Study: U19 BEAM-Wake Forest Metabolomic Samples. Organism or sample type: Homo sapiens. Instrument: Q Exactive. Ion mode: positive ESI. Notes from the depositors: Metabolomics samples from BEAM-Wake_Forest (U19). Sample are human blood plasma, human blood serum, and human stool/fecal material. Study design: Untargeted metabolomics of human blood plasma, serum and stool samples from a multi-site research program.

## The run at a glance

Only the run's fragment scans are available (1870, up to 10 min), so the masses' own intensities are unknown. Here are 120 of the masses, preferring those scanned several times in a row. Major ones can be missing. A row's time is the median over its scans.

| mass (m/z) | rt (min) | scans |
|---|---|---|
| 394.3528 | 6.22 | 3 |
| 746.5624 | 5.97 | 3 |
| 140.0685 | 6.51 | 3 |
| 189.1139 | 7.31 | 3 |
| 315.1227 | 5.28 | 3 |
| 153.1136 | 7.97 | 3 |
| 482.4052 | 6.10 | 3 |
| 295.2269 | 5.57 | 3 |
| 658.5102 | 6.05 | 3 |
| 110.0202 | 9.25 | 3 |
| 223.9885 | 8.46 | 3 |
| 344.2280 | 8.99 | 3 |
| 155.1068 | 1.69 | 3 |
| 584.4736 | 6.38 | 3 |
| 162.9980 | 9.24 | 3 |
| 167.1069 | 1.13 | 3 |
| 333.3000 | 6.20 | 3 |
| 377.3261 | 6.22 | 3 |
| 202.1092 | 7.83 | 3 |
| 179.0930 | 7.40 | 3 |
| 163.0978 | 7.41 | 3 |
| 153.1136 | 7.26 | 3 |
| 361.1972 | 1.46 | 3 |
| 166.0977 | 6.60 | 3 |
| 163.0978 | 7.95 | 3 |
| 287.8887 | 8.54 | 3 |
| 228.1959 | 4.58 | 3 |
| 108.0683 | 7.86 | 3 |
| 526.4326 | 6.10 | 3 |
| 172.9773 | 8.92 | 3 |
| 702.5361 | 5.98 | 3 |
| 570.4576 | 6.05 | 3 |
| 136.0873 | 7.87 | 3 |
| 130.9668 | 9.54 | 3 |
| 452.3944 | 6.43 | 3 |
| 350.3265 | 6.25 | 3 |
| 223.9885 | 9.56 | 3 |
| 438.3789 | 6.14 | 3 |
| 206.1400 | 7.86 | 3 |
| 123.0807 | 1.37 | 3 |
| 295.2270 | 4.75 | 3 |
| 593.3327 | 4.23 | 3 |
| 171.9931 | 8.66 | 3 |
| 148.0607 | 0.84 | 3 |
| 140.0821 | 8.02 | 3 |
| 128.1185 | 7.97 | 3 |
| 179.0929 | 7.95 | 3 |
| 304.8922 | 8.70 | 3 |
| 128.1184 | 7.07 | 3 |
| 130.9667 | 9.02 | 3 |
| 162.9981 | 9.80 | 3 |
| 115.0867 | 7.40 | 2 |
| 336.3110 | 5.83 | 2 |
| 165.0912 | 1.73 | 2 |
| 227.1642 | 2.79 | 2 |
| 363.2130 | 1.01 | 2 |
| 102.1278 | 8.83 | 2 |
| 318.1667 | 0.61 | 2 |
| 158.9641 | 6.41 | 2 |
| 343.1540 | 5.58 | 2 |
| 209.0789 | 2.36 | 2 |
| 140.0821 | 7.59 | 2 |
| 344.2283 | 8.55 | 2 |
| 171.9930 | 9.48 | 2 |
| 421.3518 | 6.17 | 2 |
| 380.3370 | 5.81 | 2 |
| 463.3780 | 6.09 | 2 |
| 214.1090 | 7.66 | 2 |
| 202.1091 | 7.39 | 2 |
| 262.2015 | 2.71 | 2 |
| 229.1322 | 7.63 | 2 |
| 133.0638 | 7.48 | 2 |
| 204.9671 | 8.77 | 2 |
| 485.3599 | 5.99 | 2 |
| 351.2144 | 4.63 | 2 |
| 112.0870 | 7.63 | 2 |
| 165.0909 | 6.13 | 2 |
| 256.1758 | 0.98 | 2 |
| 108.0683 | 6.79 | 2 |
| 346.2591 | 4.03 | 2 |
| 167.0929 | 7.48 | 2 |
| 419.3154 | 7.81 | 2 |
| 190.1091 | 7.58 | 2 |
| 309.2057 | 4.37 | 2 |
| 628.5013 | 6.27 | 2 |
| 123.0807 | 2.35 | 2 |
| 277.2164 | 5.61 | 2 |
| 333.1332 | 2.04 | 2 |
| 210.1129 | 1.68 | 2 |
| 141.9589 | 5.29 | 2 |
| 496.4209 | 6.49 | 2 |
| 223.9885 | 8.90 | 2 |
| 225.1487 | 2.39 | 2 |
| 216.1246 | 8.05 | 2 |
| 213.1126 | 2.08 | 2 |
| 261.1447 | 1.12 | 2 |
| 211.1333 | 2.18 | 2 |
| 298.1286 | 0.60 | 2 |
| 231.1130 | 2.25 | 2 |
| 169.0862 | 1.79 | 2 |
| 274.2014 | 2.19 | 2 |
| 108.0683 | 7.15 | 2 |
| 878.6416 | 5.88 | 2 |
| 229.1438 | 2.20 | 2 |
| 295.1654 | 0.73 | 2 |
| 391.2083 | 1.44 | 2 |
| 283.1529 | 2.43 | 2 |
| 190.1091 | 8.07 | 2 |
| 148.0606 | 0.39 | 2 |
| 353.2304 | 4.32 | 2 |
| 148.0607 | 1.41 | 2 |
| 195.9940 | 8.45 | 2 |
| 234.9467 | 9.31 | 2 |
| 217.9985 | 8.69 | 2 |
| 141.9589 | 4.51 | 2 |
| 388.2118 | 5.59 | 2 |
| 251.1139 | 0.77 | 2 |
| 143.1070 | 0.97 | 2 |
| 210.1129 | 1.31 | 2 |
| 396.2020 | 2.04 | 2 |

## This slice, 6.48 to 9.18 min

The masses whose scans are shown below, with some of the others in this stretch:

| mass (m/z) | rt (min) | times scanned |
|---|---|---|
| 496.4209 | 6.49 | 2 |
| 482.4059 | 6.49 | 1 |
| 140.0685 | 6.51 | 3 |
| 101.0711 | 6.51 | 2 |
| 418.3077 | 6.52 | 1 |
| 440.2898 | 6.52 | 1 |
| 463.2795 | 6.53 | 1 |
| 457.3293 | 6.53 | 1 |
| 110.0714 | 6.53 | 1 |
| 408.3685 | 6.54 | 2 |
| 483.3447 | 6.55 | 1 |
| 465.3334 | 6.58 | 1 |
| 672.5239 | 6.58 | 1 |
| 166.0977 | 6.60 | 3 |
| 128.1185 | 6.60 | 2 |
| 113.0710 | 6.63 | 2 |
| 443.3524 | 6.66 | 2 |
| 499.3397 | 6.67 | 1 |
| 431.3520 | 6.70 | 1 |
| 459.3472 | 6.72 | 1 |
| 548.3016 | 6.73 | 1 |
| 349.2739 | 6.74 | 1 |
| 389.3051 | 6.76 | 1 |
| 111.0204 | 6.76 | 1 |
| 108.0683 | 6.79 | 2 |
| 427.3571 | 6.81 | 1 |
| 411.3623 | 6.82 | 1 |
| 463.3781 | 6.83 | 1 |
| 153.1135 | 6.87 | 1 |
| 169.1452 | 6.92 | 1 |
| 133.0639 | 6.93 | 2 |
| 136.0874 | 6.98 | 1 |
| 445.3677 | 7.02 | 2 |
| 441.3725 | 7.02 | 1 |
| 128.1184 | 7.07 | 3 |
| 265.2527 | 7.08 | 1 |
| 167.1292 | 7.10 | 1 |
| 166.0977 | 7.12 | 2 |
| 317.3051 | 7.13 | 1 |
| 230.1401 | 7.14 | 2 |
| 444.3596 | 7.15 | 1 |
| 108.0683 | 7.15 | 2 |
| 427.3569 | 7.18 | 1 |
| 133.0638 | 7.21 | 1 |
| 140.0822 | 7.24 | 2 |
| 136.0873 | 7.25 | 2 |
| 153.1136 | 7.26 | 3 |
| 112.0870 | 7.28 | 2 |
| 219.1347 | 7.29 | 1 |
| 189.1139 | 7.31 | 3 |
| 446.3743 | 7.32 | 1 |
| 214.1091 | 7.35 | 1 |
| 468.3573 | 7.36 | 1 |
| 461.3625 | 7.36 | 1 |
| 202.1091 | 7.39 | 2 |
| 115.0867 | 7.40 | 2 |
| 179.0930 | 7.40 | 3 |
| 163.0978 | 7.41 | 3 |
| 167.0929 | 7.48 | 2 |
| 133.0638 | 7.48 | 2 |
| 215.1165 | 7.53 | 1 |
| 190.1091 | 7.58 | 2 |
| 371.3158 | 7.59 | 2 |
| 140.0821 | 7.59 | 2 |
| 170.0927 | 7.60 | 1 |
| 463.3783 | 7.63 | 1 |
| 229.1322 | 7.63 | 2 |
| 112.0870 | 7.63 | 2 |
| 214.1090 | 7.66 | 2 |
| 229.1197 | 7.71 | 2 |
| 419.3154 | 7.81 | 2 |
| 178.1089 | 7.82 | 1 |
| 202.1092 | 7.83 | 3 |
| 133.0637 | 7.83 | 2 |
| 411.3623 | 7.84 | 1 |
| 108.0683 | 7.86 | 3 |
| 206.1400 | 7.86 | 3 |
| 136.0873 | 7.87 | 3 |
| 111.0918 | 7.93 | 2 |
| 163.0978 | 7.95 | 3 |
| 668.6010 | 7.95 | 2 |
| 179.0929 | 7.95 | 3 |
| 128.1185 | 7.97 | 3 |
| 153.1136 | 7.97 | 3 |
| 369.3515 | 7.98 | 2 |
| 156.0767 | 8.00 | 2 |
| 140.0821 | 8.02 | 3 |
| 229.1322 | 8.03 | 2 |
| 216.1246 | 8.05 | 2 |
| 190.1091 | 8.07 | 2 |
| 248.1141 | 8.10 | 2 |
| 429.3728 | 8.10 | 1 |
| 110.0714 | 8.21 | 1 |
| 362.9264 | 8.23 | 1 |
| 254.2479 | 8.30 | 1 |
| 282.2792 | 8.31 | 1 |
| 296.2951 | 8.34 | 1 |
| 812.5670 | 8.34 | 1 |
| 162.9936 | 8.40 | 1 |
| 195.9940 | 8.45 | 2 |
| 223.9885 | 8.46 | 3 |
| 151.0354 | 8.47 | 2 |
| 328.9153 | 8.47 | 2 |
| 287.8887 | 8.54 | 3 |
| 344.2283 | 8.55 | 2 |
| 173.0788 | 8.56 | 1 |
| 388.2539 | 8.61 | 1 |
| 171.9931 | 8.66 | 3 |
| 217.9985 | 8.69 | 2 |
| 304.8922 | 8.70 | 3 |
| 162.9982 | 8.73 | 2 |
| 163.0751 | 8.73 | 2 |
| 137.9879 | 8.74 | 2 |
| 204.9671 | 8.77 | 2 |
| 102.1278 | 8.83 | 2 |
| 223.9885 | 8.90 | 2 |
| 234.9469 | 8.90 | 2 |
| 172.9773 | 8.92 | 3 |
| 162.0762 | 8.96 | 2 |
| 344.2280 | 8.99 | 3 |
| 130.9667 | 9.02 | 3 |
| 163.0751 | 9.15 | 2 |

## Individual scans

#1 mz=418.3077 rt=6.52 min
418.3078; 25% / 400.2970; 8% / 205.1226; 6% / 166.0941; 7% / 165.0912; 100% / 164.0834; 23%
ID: Formula candidates: C24H40N3O3+, score 0.64. The first would be C24H39N3O3 as [M+H]+. Assuming C24H40N3O3+: assigned product ions: 400.2970 C24H38N3O2+, 205.1226 C13H17O2+, 165.0912 C10H13O2+. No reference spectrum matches.

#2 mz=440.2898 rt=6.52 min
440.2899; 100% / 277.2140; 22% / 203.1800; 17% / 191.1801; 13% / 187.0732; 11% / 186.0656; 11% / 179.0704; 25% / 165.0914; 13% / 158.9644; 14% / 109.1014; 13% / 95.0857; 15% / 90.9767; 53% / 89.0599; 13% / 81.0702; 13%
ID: By mass alone: 165.0914 C10H13O2+, 109.1014 C8H13+, 95.0857 C7H11+, 89.0599 C4H9O2+, 81.0702 C6H9+. Often a marker: 89.0599 (polyethylene glycol unit); isomers are possible. Formula: undetermined. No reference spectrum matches.

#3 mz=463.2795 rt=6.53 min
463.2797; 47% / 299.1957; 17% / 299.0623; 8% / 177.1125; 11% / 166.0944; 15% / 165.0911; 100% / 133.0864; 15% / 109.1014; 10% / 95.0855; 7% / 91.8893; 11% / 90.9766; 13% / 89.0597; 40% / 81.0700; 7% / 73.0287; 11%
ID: By mass alone: 133.0864 C6H13O3+, 109.1014 C8H13+, 95.0855 C7H11+, 89.0597 C4H9O2+, 81.0700 C6H9+, 73.0287 C3H5O2+. Often a marker: 133.0864 (polyethylene glycol unit), 89.0597 (polyethylene glycol unit); isomers are possible. Formula: undetermined. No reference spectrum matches.

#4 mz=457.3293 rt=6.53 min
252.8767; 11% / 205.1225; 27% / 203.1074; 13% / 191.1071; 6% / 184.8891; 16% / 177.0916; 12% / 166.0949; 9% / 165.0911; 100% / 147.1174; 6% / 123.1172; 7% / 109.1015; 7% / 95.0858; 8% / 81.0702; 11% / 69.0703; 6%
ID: Ion C29H45O4+, likely [M+H]+ of C29H44O4; structure open. Estimated probability 0.74.
Structure candidates for C29H44O4 [M+H]+, most likely first: CC(=CCCC(C)=CCCC1(C)CCc2c(C)c(O)c(C)c(C)c2O1)CCC=C(CO)CO 0.14 | CC(=CCCC1(C)CCc2c(C)c(O)c(C)c(C)c2O1)CCC=C(C)CCCC(C)C(=O)O (in silico) 0.13 | other 0.73
Peak assignments: 205.1225 = C13H17O2+ | 203.1074 = C13H15O2+ | 191.1071 = C12H15O2+ | 177.0916 = C11H13O2+ | 165.0911 = C10H13O2+ | 147.1174 = C11H15+ | 123.1172 = C9H15+ | 109.1015 = C8H13+ | 95.0858 = C7H11+ | 81.0702 = C6H9+ | 69.0703 = C5H9+

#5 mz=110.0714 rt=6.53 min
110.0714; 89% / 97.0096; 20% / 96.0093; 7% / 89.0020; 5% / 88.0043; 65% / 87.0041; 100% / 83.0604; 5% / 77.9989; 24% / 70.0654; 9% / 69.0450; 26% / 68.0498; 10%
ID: Ion formula C5H8N3+; adduct and structure open. May be an in-source fragment. Much of the strong signal is not assigned to this ion.

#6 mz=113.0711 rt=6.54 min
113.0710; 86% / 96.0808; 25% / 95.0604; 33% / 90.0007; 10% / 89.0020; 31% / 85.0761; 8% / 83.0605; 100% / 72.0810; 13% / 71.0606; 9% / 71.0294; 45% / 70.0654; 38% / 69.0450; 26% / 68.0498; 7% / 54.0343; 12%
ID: Ion C5H9N2O+, likely [M+H]+ of C5H8N2O; structure open. Estimated probability 0.88.
Peak assignments: 113.0710 = C5H9N2O+ (precursor) | 95.0604 = C5H7N2+ (loss of H2O) | 85.0761 = C4H9N2+ (loss of CO) | 83.0605 = C4H7N2+ (loss of CH2O) | 71.0606 = C3H7N2+ (loss of C2H2O) | 70.0654 = C4H8N+ (loss of HNCO) | 69.0450 = C3H5N2+ (loss of C2H4O) | 68.0498 = C4H6N+ (loss of CH3NO) | 54.0343 = C3H4N+ (loss of C2H5NO)

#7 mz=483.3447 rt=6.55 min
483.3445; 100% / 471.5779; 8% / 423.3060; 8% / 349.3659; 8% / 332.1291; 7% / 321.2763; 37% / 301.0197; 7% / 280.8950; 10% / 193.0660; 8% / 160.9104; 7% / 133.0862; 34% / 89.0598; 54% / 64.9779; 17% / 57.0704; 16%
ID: Best ion formula, uncertain: C24H52O7P+. Estimated probability 0.51.
Structure candidates for C24H51O7P [M+H]+, most likely first: 2-[2-(2-octadecoxyethoxy)ethoxy]ethyl dihydrogen phosphate, CCCCCCCCCCCCCCCCCCOCCOCCOCCOP(=O)(O)O 0.25 | CCCCCCCCCCCCCCCCCCOCC(COCCOP(=O)(O)O)OC 0.07 | CCCCCCCCCCCCCCCCCCOCC(COP(=O)(O)C(O)CO)OC 0.04 | other 0.64
Peak assignments: 483.3445 = C24H52O7P+ (precursor) | 57.0704 = C4H9+

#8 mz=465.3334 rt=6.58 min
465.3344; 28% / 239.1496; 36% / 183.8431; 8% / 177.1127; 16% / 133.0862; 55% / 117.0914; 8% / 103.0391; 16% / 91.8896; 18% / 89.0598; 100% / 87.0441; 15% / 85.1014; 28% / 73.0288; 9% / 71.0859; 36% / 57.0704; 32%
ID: Best ion formula, uncertain: C29H46NaO3+. Another ion of the same compound would help confirm this. Estimated probability 0.64.
Peak assignments: 465.3344 = C29H46NaO3+ (precursor) | 117.0914 = C6H13O2+ | 103.0391 = C4H7O3+ | 87.0441 = C4H7O2+ | 85.1014 = C6H13+ | 73.0288 = C3H5O2+ | 71.0859 = C5H11+ | 57.0704 = C4H9+

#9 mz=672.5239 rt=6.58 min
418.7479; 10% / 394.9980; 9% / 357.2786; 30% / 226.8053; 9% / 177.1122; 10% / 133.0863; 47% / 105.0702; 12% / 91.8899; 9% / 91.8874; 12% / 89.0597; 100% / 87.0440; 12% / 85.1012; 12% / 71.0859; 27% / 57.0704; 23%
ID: Tentatively CCCCCCCCCCCCCCOCCOCCOCCOCCOCCOCCOCCOCCOCCOCCO or a related isomer (C34H70O11, [M+NH4]+). Estimated probability 0.55. Class: Organooxygen compounds.
Peak assignments: 357.2786 = C24H37O2+ | 177.1122 = C8H17O4+ | 133.0863 = C6H13O3+ | 105.0702 = C8H9+ | 89.0597 = C4H9O2+ | 87.0440 = C4H7O2+ | 85.1012 = C6H13+ | 71.0859 = C5H11+ | 57.0704 = C4H9+

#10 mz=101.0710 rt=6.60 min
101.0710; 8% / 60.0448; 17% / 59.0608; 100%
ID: Ion C4H9N2O+, likely [M+H]+ of C4H8N2O; structure open. Estimated probability 0.79.
Structure candidates for C4H8N2O [M+H]+, most likely first: N-(1-aminoethenyl)acetamide, C=C(N)NC(C)=O 0.19 | N-(methyliminomethyl)acetamide, CN=CNC(C)=O 0.07 | other 0.74
Peak assignments: 101.0710 = C4H9N2O+ (precursor) | 60.0448 = C2H6NO+ (loss of C2H3N) | 59.0608 = C2H7N2+ (loss of C2H2O)

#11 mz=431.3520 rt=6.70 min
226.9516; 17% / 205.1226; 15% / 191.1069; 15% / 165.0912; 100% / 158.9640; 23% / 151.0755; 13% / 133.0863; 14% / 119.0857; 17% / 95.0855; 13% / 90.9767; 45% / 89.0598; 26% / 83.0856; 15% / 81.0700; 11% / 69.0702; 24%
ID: Ion formula C28H47O3+; adduct and structure open. Estimated probability 0.97.
Peak assignments: 205.1226 = C13H17O2+ | 191.1069 = C12H15O2+ | 165.0912 = C10H13O2+ | 151.0755 = C9H11O2+ | 119.0857 = C9H11+ | 95.0855 = C7H11+ | 83.0856 = C6H11+ | 81.0700 = C6H9+ | 69.0702 = C5H9+

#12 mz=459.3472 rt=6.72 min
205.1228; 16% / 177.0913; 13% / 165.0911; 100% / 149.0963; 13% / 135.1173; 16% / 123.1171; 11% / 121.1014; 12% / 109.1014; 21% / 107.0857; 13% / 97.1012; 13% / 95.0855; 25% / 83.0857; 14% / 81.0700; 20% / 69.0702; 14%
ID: Ion C29H47O4+, likely [M+H]+ of C29H46O4; structure open. Estimated probability 0.77. Class: Prenol lipids.
Structure candidates for C29H46O4 [M+H]+, most likely first: CC(=CCCC(C)CCCC(C)CCCC1(C)CCc2c(C)c(O)c(C)c(C)c2O1)C(=O)O (in silico) 0.09 | Cc1c(C)c2c(c(C=O)c1O)CCC(C)(C(=O)CCC(C)CCCC(C)CCCC(C)C)O2 0.07 | Cc1c(C)c2c(c(C)c1OCCCCC(=O)O)CCC(C)(C=CCC(C)CCCC(C)C)O2 0.04 | other 0.80
Peak assignments: 205.1228 = C13H17O2+ | 177.0913 = C11H13O2+ | 165.0911 = C10H13O2+ | 149.0963 = C10H13O+ | 135.1173 = C10H15+ | 123.1171 = C9H15+ | 121.1014 = C9H13+ | 109.1014 = C8H13+ | 107.0857 = C8H11+ | 97.1012 = C7H13+ | 95.0855 = C7H11+ | 83.0857 = C6H11+ | 81.0700 = C6H9+ | 69.0702 = C5H9+

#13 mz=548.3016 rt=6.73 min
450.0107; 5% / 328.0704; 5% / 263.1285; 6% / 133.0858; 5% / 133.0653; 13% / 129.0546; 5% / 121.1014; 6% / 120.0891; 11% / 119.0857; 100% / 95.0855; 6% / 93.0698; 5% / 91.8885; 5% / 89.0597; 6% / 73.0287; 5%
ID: Best ion formula, uncertain: C33H42NO6+. Estimated probability 0.64.
Peak assignments: 263.1285 = C15H19O4+ | 133.0653 = C9H9O+ | 129.0546 = C6H9O3+ | 121.1014 = C9H13+ | 119.0857 = C9H11+ | 95.0855 = C7H11+ | 93.0698 = C7H9+ | 73.0287 = C3H5O2+

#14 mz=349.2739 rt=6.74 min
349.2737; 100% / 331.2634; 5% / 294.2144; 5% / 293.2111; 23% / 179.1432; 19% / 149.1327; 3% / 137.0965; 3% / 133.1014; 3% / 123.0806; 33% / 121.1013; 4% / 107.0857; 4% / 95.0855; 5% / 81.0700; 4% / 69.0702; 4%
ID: Ion formula C22H37O3+; adduct and structure open. Estimated probability 1.00.
Peak assignments: 349.2737 = C22H37O3+ (precursor) | 331.2634 = C22H35O2+ (loss of H2O) | 293.2111 = C18H29O3+ (loss of C4H8) | 179.1432 = C12H19O+ | 149.1327 = C11H17+ | 137.0965 = C9H13O+ | 133.1014 = C10H13+ | 123.0806 = C8H11O+ | 121.1013 = C9H13+ | 107.0857 = C8H11+ | 95.0855 = C7H11+ | 81.0700 = C6H9+ | 69.0702 = C5H9+

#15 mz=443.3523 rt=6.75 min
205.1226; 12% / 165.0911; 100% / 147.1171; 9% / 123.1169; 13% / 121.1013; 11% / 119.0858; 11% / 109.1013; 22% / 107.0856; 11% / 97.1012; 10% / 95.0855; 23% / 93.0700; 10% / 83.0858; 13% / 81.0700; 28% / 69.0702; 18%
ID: Ion formula C29H47O3+; adduct and structure open. Estimated probability 1.00. Class: Prenol lipids.
Structure candidates, most likely first: 13'-carboxy-alpha-tocopherol, Cc1c(C)c2c(c(C)c1O)CCC(C)(CCCC(C)CCCC(C)CCCC(C)C(=O)O)O2 as [M+H-H2O]+ 0.09 | CC(C=O)=CCCC(C)CCCC(C)CCCC1(C)CCc2c(C)c(O)c(C)c(C)c2O1 as [M+H]+ (in silico) 0.03 | other 0.88
Peak assignments: 205.1226 = C13H17O2+ | 165.0911 = C10H13O2+ | 147.1171 = C11H15+ | 123.1169 = C9H15+ | 121.1013 = C9H13+ | 119.0858 = C9H11+ | 109.1013 = C8H13+ | 107.0856 = C8H11+ | 97.1012 = C7H13+ | 95.0855 = C7H11+ | 93.0700 = C7H9+ | 83.0858 = C6H11+ | 81.0700 = C6H9+ | 69.0702 = C5H9+

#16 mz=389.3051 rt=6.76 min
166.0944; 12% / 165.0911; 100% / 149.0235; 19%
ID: Ion C25H41O3+, likely [M+H]+ of C25H40O3; structure open. Estimated probability 0.90. Class: Benzopyrans.
Structure candidates for C25H40O3 [M+H]+, most likely first: CC(=O)C(C)CCCC(C)CCCC1(C)CCc2c(C)c(O)c(C)c(C)c2O1 0.45 | CCCCCCCCCCC1(C)CCc2c(C)c(OC(C)=O)c(C)c(C)c2O1 0.04 | Cc1c(C)c2c(c(C)c1O)CCC(C)(CCCC(C)CCCC(C)CC=O)O2 (in silico) 0.03 | other 0.48
Peak assignments: 165.0911 = C10H13O2+ | 149.0235 = C8H5O3+

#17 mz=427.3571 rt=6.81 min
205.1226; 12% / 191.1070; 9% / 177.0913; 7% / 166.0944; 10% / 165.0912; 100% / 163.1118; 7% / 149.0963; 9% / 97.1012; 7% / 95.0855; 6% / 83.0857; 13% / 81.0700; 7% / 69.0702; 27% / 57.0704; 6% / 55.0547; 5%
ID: Ion formula C29H47O2+; adduct and structure open. Estimated probability 0.99. Class: Prenol lipids.
Peak assignments: 205.1226 = C13H17O2+ | 191.1070 = C12H15O2+ | 177.0913 = C11H13O2+ | 165.0912 = C10H13O2+ | 163.1118 = C11H15O+ | 149.0963 = C10H13O+ | 97.1012 = C7H13+ | 95.0855 = C7H11+ | 83.0857 = C6H11+ | 81.0700 = C6H9+ | 69.0702 = C5H9+ | 57.0704 = C4H9+ | 55.0547 = C4H7+

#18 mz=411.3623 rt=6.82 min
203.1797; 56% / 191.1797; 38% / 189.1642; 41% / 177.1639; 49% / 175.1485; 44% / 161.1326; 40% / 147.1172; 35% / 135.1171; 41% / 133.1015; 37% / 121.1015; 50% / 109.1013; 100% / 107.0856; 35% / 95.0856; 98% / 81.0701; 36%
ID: Ion formula C29H47O+; adduct and structure open. Estimated probability 1.00. Class: Prenol lipids.
Peak assignments: 203.1797 = C15H23+ | 191.1797 = C14H23+ | 189.1642 = C14H21+ | 177.1639 = C13H21+ | 175.1485 = C13H19+ | 161.1326 = C12H17+ | 147.1172 = C11H15+ | 135.1171 = C10H15+ | 133.1015 = C10H13+ | 121.1015 = C9H13+ | 109.1013 = C8H13+ | 107.0856 = C8H11+ | 95.0856 = C7H11+ | 81.0701 = C6H9+

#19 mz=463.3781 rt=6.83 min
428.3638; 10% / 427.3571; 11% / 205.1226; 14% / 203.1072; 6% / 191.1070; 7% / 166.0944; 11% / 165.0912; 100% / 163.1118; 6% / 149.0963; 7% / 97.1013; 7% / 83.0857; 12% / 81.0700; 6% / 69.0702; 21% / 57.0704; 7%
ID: Tentatively Cc1c(C)c2c(c(C)c1O)CCC(C)(CCCC(C)CCCC(C)(O)CCCC(C)(C)O)O2 or a related isomer (C29H50O4, [M+H]+). Estimated probability 0.51. Class: Prenol lipids.
Structure candidates for C29H50O4 [M+H]+, most likely first: Cc1c(C)c2c(c(C)c1O)CCC(C)(CCCC(C)CCCC(C)(O)CCCC(C)(C)O)O2 0.15 | Cc1c(C)c2c(c(C)c1O)CCC(C)(CCCC(C)CC(O)CC(C)CCCC(C)(C)O)O2 0.05 | other 0.80
Peak assignments: 427.3571 = C29H47O2+ (loss of 2 H2O) | 205.1226 = C13H17O2+ | 203.1072 = C13H15O2+ | 191.1070 = C12H15O2+ | 165.0912 = C10H13O2+ | 163.1118 = C11H15O+ | 149.0963 = C10H13O+ | 97.1013 = C7H13+ | 83.0857 = C6H11+ | 81.0700 = C6H9+ | 69.0702 = C5H9+ | 57.0704 = C4H9+

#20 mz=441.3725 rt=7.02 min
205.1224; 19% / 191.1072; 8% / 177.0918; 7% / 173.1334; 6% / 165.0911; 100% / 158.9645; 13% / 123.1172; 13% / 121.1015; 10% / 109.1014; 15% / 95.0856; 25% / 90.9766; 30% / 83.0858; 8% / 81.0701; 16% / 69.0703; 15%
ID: Ion formula C30H49O2+; adduct and structure open. Estimated probability 1.00.
Peak assignments: 205.1224 = C13H17O2+ | 191.1072 = C12H15O2+ | 177.0918 = C11H13O2+ | 173.1334 = C13H17+ | 165.0911 = C10H13O2+ | 123.1172 = C9H15+ | 121.1015 = C9H13+ | 109.1014 = C8H13+ | 95.0856 = C7H11+ | 83.0858 = C6H11+ | 81.0701 = C6H9+ | 69.0703 = C5H9+

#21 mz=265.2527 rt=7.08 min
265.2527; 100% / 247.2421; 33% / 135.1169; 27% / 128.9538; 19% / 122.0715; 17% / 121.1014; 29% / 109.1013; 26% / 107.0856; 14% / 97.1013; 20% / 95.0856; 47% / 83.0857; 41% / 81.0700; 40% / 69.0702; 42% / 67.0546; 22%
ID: Ion formula C18H33O+; adduct and structure open. Estimated probability 1.00. Class: Fatty Acyls.
Peak assignments: 265.2527 = C18H33O+ (precursor) | 247.2421 = C18H31+ (loss of H2O) | 135.1169 = C10H15+ | 121.1014 = C9H13+ | 109.1013 = C8H13+ | 107.0856 = C8H11+ | 97.1013 = C7H13+ | 95.0856 = C7H11+ | 83.0857 = C6H11+ | 81.0700 = C6H9+ | 69.0702 = C5H9+ | 67.0546 = C5H7+

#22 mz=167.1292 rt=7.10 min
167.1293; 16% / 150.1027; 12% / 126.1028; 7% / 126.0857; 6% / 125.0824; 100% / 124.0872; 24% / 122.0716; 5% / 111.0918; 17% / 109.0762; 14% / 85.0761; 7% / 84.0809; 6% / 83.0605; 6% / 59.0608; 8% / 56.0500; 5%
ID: Ion formula C8H15N4+; adduct and structure open. Estimated probability 1.00.
Peak assignments: 167.1293 = C8H15N4+ (precursor) | 150.1027 = C8H12N3+ (loss of NH3) | 126.1028 = C6H12N3+ (loss of C2H3N) | 125.0824 = C5H9N4+ (loss of C3H6) | 124.0872 = C6H10N3+ (loss of C2H5N) | 122.0716 = C6H8N3+ (loss of C2H7N) | 111.0918 = C6H11N2+ (loss of C2H4N2) | 109.0762 = C6H9N2+ (loss of C2H6N2) | 85.0761 = C4H9N2+ (loss of C4H6N2) | 84.0809 = C5H10N+ (loss of C3H5N3) | 83.0605 = C4H7N2+ (loss of C4H8N2) | 59.0608 = C2H7N2+ | 56.0500 = C3H6N+

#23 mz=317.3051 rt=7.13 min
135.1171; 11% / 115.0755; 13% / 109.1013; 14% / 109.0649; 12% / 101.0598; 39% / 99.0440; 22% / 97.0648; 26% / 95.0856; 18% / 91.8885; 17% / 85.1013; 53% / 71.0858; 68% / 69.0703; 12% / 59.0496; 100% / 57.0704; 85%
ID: Ion C19H41O3+, likely [M+H]+ of C19H40O3; structure open. Estimated probability 0.96.
Peak assignments: 135.1171 = C10H15+ | 115.0755 = C6H11O2+ | 109.1013 = C8H13+ | 101.0598 = C5H9O2+ | 97.0648 = C6H9O+ | 95.0856 = C7H11+ | 85.1013 = C6H13+ | 71.0858 = C5H11+ | 69.0703 = C5H9+ | 59.0496 = C3H7O+ | 57.0704 = C4H9+

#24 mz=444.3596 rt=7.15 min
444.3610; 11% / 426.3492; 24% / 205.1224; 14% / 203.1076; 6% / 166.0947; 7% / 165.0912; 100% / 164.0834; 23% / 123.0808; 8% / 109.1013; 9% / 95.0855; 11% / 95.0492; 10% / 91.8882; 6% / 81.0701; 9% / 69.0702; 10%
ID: Mass differences fit H2O to 426.3492. Formula candidates: C27H46N3O2+, score 0.63. The first would be C27H45N3O2 as [M+H]+. Assuming C27H46N3O2+: peaks explained: 426.3492 C27H44N3O+, 205.1224 C13H17O2+, 203.1076 C13H15O2+, 165.0912 C10H13O2+, 123.0808 C8H11O+, 109.1013 C8H13+, 95.0855 C7H11+, 95.0492 C6H7O+, 81.0701 C6H9+, 69.0702 C5H9+. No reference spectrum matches.

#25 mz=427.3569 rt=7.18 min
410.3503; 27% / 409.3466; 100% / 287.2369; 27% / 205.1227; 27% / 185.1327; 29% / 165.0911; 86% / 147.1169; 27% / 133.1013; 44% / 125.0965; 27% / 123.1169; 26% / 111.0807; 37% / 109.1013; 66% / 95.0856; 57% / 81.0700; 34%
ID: Ion formula C29H47O2+; adduct and structure open. Estimated probability 1.00.
Peak assignments: 409.3466 = C29H45O+ (loss of H2O) | 287.2369 = C20H31O+ | 205.1227 = C13H17O2+ | 185.1327 = C14H17+ | 165.0911 = C10H13O2+ | 147.1169 = C11H15+ | 133.1013 = C10H13+ | 125.0965 = C8H13O+ | 123.1169 = C9H15+ | 111.0807 = C7H11O+ | 109.1013 = C8H13+ | 95.0856 = C7H11+ | 81.0700 = C6H9+

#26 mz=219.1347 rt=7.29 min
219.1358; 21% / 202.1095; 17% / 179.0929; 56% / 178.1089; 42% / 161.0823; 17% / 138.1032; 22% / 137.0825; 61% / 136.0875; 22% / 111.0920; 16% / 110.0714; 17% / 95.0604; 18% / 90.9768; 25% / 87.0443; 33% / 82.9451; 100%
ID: Best ion formula, uncertain: C10H15N6+. A better scan would help confirm this. Estimated probability 0.81.
Peak assignments: 219.1358 = C10H15N6+ (precursor) | 202.1095 = C10H12N5+ (loss of NH3) | 178.1089 = C8H12N5+ (loss of C2H3N) | 161.0823 = C8H9N4+ (loss of C2H6N2) | 138.1032 = C7H12N3+ (loss of C3H3N3) | 137.0825 = C6H9N4+ (loss of C4H6N2) | 136.0875 = C7H10N3+ (loss of C3H5N3) | 111.0920 = C6H11N2+ | 110.0714 = C5H8N3+ | 95.0604 = C5H7N2+

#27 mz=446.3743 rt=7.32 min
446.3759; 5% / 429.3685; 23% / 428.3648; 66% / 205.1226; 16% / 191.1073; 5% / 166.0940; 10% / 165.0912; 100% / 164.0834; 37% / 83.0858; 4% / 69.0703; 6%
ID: C27H48N3O2+ fits the precursor's mass; [M+H]+ of C27H47N3O2. Structure not assigned.
Peak assignments: 446.3759 = C27H48N3O2+ (precursor) | 428.3648 = C27H46N3O+ (loss of H2O) | 205.1226 = C13H17O2+ | 191.1073 = C12H15O2+ | 165.0912 = C10H13O2+ | 164.0834 = C10H12O2+• | 83.0858 = C6H11+ | 69.0703 = C5H9+

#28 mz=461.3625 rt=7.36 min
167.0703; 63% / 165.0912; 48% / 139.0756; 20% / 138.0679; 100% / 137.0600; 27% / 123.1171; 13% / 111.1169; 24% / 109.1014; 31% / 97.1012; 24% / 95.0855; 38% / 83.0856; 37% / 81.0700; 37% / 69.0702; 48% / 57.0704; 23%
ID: Best ion formula, uncertain: C29H49O4+. Estimated probability 0.78.
Peak assignments: 167.0703 = C9H11O3+ | 165.0912 = C10H13O2+ | 139.0756 = C8H11O2+ | 138.0679 = C8H10O2+• | 137.0600 = C8H9O2+ | 123.1171 = C9H15+ | 111.1169 = C8H15+ | 109.1014 = C8H13+ | 97.1012 = C7H13+ | 95.0855 = C7H11+ | 83.0856 = C6H11+ | 81.0700 = C6H9+ | 69.0702 = C5H9+ | 57.0704 = C4H9+

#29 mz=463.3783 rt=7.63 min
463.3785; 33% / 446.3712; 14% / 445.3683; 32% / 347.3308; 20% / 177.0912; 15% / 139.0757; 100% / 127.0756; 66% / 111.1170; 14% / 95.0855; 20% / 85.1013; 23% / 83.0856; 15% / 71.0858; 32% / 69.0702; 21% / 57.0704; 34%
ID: Ion formula C29H51O4+; adduct and structure open. Estimated probability 0.98.
Peak assignments: 463.3785 = C29H51O4+ (precursor) | 445.3683 = C29H49O3+ (loss of H2O) | 347.3308 = C24H43O+ | 177.0912 = C11H13O2+ | 139.0757 = C8H11O2+ | 127.0756 = C7H11O2+ | 111.1170 = C8H15+ | 95.0855 = C7H11+ | 85.1013 = C6H13+ | 83.0856 = C6H11+ | 71.0858 = C5H11+ | 69.0702 = C5H9+ | 57.0704 = C4H9+

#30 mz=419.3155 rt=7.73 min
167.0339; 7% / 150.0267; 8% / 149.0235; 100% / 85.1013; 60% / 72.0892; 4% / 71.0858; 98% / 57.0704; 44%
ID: Precursor ion composition C26H43O4+; no structure assigned.
Peak assignments: 167.0339 = C8H7O4+ | 149.0235 = C8H5O3+ | 85.1013 = C6H13+ | 71.0858 = C5H11+ | 57.0704 = C4H9+

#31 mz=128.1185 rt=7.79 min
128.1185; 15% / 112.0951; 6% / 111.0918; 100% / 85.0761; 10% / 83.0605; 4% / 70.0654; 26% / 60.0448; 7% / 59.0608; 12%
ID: Level 3: related to the [M+H]+ ion of 1-Methylhistamine, Cn1cnc(CCN)c1, with +H2 (+2.0157 Da). (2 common, 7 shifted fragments) Likely C6H13N3, observed as [M+H]+. Treat the relationship as a lead only.
Peak assignments: 128.1185 = C6H14N3+ (precursor) | 111.0918 = C6H11N2+ (loss of NH3) | 83.0605 = C4H7N2+ (loss of C2H7N) | 70.0654 = C4H8N+ (loss of C2H6N2)

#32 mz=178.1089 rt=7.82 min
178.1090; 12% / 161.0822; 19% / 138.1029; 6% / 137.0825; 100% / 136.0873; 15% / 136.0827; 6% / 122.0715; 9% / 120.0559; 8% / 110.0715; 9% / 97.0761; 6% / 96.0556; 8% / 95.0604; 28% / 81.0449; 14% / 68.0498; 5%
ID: Ion formula C8H12N5+; adduct and structure open. Estimated probability 1.00.
Peak assignments: 178.1090 = C8H12N5+ (precursor) | 161.0822 = C8H9N4+ (loss of NH3) | 138.1029 = C7H12N3+ (loss of CN2) | 137.0825 = C6H9N4+ (loss of C2H3N) | 136.0873 = C7H10N3+ (loss of CH2N2) | 122.0715 = C6H8N3+ (loss of C2H4N2) | 120.0559 = C6H6N3+ (loss of C2H6N2) | 110.0715 = C5H8N3+ (loss of C3H4N2) | 97.0761 = C5H9N2+ (loss of C3H3N3) | 96.0556 = C4H6N3+ (loss of C4H6N2) | 95.0604 = C5H7N2+ (loss of C3H5N3) | 81.0449 = C4H5N2+ (loss of C4H7N3) | 68.0498 = C4H6N+

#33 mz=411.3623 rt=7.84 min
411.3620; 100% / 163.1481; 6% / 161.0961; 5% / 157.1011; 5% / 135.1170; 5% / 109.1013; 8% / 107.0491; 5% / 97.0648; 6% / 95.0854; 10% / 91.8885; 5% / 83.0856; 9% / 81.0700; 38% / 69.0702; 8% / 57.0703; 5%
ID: Ion formula C29H47O+; adduct and structure open. Estimated probability 0.98.
Peak assignments: 411.3620 = C29H47O+ (precursor) | 163.1481 = C12H19+ | 161.0961 = C11H13O+ | 157.1011 = C12H13+ | 135.1170 = C10H15+ | 109.1013 = C8H13+ | 107.0491 = C7H7O+ | 97.0648 = C6H9O+ | 95.0854 = C7H11+ | 83.0856 = C6H11+ | 81.0700 = C6H9+ | 69.0702 = C5H9+ | 57.0703 = C4H9+

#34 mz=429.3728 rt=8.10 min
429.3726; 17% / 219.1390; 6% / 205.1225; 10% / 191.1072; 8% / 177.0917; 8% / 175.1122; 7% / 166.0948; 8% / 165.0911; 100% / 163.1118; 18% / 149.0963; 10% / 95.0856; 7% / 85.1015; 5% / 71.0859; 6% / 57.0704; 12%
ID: Ion formula C29H49O2+; adduct and structure open. Estimated probability 0.98. Class: Prenol lipids.
Peak assignments: 429.3726 = C29H49O2+ (precursor) | 219.1390 = C14H19O2+ | 205.1225 = C13H17O2+ | 191.1072 = C12H15O2+ | 177.0917 = C11H13O2+ | 175.1122 = C12H15O+ | 165.0911 = C10H13O2+ | 163.1118 = C11H15O+ | 149.0963 = C10H13O+ | 95.0856 = C7H11+ | 85.1015 = C6H13+ | 71.0859 = C5H11+ | 57.0704 = C4H9+

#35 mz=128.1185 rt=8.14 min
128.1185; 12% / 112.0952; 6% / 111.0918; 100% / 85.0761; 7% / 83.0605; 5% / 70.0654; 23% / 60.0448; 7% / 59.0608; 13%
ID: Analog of 1-Methylhistamine (Cn1cnc(CCN)c1); mass difference +2.0157, +H2. 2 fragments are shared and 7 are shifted. That gives C6H13N3 ([M+H]+). Treat the relationship as a lead only.
Peak assignments: 128.1185 = C6H14N3+ (precursor) | 111.0918 = C6H11N2+ (loss of NH3) | 83.0605 = C4H7N2+ (loss of C2H7N) | 70.0654 = C4H8N+ (loss of C2H6N2)

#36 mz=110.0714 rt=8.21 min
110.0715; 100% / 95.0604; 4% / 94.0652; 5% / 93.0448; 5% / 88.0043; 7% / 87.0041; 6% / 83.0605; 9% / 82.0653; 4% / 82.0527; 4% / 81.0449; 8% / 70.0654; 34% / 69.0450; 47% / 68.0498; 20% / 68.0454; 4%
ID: Ion formula C5H8N3+; adduct and structure open. Estimated probability 1.00.
Peak assignments: 110.0715 = C5H8N3+ (precursor) | 93.0448 = C5H5N2+ (loss of NH3) | 83.0605 = C4H7N2+ (loss of HCN) | 81.0449 = C4H5N2+ (loss of CH3N) | 70.0654 = C4H8N+ (loss of CN2) | 69.0450 = C3H5N2+ (loss of C2H3N) | 68.0498 = C4H6N+ (loss of CH2N2)

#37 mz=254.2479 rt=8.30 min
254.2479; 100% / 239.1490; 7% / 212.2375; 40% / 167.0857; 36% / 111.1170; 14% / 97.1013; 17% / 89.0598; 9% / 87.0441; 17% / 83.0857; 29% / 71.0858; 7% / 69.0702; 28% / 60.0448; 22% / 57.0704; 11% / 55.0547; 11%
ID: Ion formula C16H32NO+; adduct and structure open. Estimated probability 0.99.
Structure candidates, most likely first: N-(3-hydroxytetradecan-2-yl)acetamide, CCCCCCCCCCCC(O)C(C)NC(C)=O as [M+H-H2O]+ 0.20 | N-[(Z)-tetradec-9-enyl]acetamide, CCCCC=CCCCCCCCCNC(C)=O as [M+H]+ 0.06 | other 0.74
Peak assignments: 254.2479 = C16H32NO+ (precursor) | 212.2375 = C14H30N+ (loss of C2H2O) | 111.1170 = C8H15+ | 97.1013 = C7H13+ | 83.0857 = C6H11+ | 71.0858 = C5H11+ | 69.0702 = C5H9+ | 60.0448 = C2H6NO+ | 57.0704 = C4H9+ | 55.0547 = C4H7+

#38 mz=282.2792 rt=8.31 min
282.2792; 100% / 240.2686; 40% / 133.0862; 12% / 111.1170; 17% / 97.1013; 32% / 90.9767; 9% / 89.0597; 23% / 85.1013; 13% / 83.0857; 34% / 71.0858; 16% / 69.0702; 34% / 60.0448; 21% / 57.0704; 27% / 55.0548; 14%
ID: Ion formula C18H36NO+; adduct and structure open. Estimated probability 1.00.
Structure candidates, most likely first: N-[(E)-hexadec-2-enyl]acetamide, CCCCCCCCCCCCCC=CCNC(C)=O as [M+H]+ 0.44 | N-[(2S,3R)-3-hydroxyhexadecan-2-yl]acetamide, CCCCCCCCCCCCCC(O)C(C)NC(C)=O as [M+H-H2O]+ 0.08 | other 0.48
Peak assignments: 282.2792 = C18H36NO+ (precursor) | 240.2686 = C16H34N+ (loss of C2H2O) | 111.1170 = C8H15+ | 97.1013 = C7H13+ | 85.1013 = C6H13+ | 83.0857 = C6H11+ | 71.0858 = C5H11+ | 69.0702 = C5H9+ | 60.0448 = C2H6NO+ | 57.0704 = C4H9+ | 55.0548 = C4H7+

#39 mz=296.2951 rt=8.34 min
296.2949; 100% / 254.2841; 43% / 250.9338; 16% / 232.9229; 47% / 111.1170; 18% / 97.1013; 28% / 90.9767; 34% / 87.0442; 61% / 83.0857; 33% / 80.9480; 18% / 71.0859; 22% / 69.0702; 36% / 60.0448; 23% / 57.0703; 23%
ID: Ion formula C19H38NO+; adduct and structure open. A better scan would help confirm this.

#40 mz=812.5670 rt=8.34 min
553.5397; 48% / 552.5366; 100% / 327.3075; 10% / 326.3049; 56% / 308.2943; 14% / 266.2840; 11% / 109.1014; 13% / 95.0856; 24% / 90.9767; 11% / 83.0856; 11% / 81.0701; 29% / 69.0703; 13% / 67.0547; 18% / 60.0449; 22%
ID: A weak lead: PI-Cer 35:0;O3, C41H82NO12P, [M+H]+. Estimated probability 0.54.
Peak assignments: 552.5366 = C35H70NO3+ | 326.3049 = C20H40NO2+ | 308.2943 = C20H38NO+ | 266.2840 = C18H36N+ | 109.1014 = C8H13+ | 95.0856 = C7H11+ | 83.0856 = C6H11+ | 81.0701 = C6H9+ | 69.0703 = C5H9+ | 67.0547 = C5H7+ | 60.0449 = C2H6NO+

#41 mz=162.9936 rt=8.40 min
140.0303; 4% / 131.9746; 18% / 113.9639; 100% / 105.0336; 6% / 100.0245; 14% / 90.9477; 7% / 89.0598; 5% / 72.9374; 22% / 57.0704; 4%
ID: Reads as inorganic or metal-containing ion. Estimated probability 0.80.

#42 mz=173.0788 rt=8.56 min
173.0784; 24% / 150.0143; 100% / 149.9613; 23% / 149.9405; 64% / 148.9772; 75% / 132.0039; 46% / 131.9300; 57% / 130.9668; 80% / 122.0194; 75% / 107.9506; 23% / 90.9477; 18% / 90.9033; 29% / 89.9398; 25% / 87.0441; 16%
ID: Best ion formula, uncertain: C6H14NaO4+. This spectrum alone may not be enough to confirm it. Much of the strong signal is not assigned to this ion.

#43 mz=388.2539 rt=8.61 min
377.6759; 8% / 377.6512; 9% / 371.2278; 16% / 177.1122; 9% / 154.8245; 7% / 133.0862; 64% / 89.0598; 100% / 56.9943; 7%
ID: Octaethylene glycol, OCCOCCOCCOCCOCCOCCOCCOCCO or a close isomer (C16H34O9, [M+NH4]+). Estimated probability 0.91. Class: Organooxygen compounds.
Structure candidates for C16H34O9 [M+NH4]+, most likely first: Octaethylene glycol, OCCOCCOCCOCCOCCOCCOCCOCCO 0.44 | other 0.56
Peak assignments: 371.2278 = C16H35O9+ (loss of NH3) | 177.1122 = C8H17O4+ | 133.0862 = C6H13O3+ | 89.0598 = C4H9O2+

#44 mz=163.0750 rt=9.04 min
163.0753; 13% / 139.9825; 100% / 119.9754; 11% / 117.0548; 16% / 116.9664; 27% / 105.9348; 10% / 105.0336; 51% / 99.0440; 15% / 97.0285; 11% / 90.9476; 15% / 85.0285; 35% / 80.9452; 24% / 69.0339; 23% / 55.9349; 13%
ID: Best ion formula, uncertain: C10H11O2+. Much of the strong signal is not assigned to this ion.

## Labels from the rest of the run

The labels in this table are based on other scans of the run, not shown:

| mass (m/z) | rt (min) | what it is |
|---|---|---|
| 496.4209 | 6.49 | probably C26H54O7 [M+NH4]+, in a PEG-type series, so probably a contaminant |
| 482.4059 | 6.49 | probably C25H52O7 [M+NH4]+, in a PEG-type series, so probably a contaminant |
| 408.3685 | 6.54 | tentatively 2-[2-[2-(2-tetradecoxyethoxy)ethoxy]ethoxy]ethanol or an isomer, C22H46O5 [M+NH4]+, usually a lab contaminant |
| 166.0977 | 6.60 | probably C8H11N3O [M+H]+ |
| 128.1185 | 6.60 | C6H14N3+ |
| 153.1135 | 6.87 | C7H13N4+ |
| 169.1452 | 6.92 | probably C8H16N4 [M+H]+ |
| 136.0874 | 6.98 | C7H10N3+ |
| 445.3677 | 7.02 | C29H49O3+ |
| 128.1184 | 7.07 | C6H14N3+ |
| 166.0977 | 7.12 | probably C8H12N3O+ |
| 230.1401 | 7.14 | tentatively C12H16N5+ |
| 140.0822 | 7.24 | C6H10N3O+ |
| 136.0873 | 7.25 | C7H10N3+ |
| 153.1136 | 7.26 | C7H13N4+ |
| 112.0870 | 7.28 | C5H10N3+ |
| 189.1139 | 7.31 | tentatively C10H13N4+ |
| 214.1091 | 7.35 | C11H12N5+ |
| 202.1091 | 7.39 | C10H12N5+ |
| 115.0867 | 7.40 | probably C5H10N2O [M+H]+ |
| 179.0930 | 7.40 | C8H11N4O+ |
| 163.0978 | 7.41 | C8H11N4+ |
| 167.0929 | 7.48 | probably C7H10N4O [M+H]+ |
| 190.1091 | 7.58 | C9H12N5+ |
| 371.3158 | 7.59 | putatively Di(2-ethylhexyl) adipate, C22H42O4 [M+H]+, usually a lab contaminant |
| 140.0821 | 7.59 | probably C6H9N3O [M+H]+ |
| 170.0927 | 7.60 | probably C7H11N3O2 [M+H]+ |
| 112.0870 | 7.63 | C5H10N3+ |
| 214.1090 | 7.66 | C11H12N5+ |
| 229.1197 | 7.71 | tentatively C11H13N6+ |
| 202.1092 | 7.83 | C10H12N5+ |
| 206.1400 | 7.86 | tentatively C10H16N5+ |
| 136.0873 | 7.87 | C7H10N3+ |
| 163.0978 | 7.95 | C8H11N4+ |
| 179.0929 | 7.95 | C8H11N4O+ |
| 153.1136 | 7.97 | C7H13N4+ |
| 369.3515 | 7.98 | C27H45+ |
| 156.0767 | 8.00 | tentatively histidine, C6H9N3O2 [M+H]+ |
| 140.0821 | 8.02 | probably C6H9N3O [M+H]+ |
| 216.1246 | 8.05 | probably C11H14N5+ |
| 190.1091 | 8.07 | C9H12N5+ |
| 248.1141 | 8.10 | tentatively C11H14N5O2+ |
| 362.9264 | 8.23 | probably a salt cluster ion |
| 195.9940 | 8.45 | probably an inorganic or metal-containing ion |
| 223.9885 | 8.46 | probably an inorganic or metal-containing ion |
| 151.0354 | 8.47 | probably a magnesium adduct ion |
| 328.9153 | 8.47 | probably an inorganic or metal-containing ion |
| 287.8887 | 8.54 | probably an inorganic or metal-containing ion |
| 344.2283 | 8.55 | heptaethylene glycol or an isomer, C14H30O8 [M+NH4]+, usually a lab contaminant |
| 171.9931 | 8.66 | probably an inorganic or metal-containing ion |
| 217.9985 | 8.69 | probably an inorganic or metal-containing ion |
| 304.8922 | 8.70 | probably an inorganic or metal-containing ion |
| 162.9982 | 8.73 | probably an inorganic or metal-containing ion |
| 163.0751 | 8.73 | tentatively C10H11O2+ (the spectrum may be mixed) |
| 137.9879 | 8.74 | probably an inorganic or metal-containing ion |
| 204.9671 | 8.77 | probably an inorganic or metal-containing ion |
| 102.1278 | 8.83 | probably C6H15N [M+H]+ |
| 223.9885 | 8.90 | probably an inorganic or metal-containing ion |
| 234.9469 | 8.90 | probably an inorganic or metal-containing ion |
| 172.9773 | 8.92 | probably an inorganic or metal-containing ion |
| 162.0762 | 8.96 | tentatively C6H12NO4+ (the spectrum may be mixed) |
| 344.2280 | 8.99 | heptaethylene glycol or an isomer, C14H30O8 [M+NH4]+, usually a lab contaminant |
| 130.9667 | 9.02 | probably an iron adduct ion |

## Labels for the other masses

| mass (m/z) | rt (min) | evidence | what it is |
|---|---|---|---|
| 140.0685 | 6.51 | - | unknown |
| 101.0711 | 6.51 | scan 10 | probably C4H8N2O [M+H]+ |
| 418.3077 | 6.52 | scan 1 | unknown |
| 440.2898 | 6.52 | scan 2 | unknown |
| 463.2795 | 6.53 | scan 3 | unknown |
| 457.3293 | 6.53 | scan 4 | probably C29H44O4 [M+H]+ |
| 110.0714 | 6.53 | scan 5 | probably C5H8N3+ (the spectrum may be mixed) |
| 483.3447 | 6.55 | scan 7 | tentatively C24H52O7P+ |
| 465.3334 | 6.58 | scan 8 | tentatively C29H46NaO3+ |
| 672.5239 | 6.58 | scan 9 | tentatively CCCCCCCCCCCCCCOCCOCCOCCOCCOCCOCCOCCOCCOCCOCCO or an isomer, C34H70O11 [M+NH4]+, usually a lab contaminant |
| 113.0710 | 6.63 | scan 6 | probably C5H8N2O [M+H]+ |
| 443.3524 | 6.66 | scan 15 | C29H47O3+ |
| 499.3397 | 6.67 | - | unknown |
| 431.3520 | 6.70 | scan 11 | C28H47O3+ |
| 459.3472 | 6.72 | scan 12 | probably C29H46O4 [M+H]+ |
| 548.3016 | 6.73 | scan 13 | tentatively C33H42NO6+ |
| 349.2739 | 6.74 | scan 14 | C22H37O3+ |
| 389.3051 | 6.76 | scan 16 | probably C25H40O3 [M+H]+ |
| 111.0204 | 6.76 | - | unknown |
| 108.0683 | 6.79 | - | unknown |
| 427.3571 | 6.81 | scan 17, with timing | probably [M+H-2H2O]+ of the molecule that gives 463.3781 (C29H50O4) |
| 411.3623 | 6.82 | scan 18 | C29H47O+ |
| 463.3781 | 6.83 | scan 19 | tentatively Cc1c(C)c2c(c(C)c1O)CCC(C)(CCCC(C)CCCC(C)(O)CCCC(C)(C)O)O2 or an isomer, C29H50O4 [M+H]+ |
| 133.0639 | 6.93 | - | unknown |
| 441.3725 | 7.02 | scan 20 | C30H49O2+ |
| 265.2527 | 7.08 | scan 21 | C18H33O+ |
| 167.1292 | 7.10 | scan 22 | C8H15N4+ |
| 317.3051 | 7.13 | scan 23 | probably C19H40O3 [M+H]+ |
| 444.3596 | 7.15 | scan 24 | unknown |
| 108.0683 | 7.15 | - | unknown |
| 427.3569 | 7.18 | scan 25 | C29H47O2+ |
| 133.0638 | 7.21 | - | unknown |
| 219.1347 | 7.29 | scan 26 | tentatively C10H15N6+ |
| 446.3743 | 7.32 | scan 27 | probably C27H47N3O2 [M+H]+ |
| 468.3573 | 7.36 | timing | probably [M+Na]+ of the molecule that gives 446.3743 (C27H47N3O2) |
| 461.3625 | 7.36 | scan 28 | tentatively C29H49O4+ |
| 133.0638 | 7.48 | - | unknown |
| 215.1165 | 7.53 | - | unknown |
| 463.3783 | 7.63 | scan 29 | C29H51O4+ |
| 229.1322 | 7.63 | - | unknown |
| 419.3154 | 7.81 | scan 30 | C26H43O4+ |
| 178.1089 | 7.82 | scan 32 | C8H12N5+ |
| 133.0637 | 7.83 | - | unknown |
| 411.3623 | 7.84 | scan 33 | C29H47O+ |
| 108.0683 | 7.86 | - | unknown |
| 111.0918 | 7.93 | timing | probably [M+H-NH3]+ of the molecule that gives 128.1185 (C6H13N3) |
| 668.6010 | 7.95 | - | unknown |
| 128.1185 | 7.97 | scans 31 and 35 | probably C6H13N3 [M+H]+ |
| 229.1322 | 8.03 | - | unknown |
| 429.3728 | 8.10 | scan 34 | C29H49O2+ |
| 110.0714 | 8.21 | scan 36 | C5H8N3+ |
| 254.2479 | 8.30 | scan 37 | C16H32NO+ |
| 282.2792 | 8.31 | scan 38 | C18H36NO+ |
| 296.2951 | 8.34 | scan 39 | probably C19H38NO+ |
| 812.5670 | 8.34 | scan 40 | tentatively PI-Cer 35:0;O3, C41H82NO12P [M+H]+ |
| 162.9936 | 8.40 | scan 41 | probably an inorganic or metal-containing ion |
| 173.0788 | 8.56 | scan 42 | tentatively C6H14NaO4+ (the spectrum may be mixed) |
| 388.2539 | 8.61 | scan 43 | Octaethylene glycol or an isomer, C16H34O9 [M+NH4]+, usually a lab contaminant |
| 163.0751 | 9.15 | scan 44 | tentatively C10H11O2+ (the spectrum may be mixed) |

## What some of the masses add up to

- At 6.83 min, 2 masses probably come from one molecule, tentatively Cc1c(C)c2c(c(C)c1O)CCC(C)(CCCC(C)CCCC(C)(O)CCCC(C)(C)O)O2 or an isomer (C29H50O4): 463.3781 [M+H]+ and 427.3571 [M+H-2H2O]+.
- At 7.32 min, 2 masses probably come from one molecule, C27H47N3O2: 446.3743 [M+H]+ and 468.3573 [M+Na]+.
- At 7.97 min, 2 masses probably come from one molecule, C6H13N3: 128.1185 [M+H]+ and 111.0918 [M+H-NH3]+.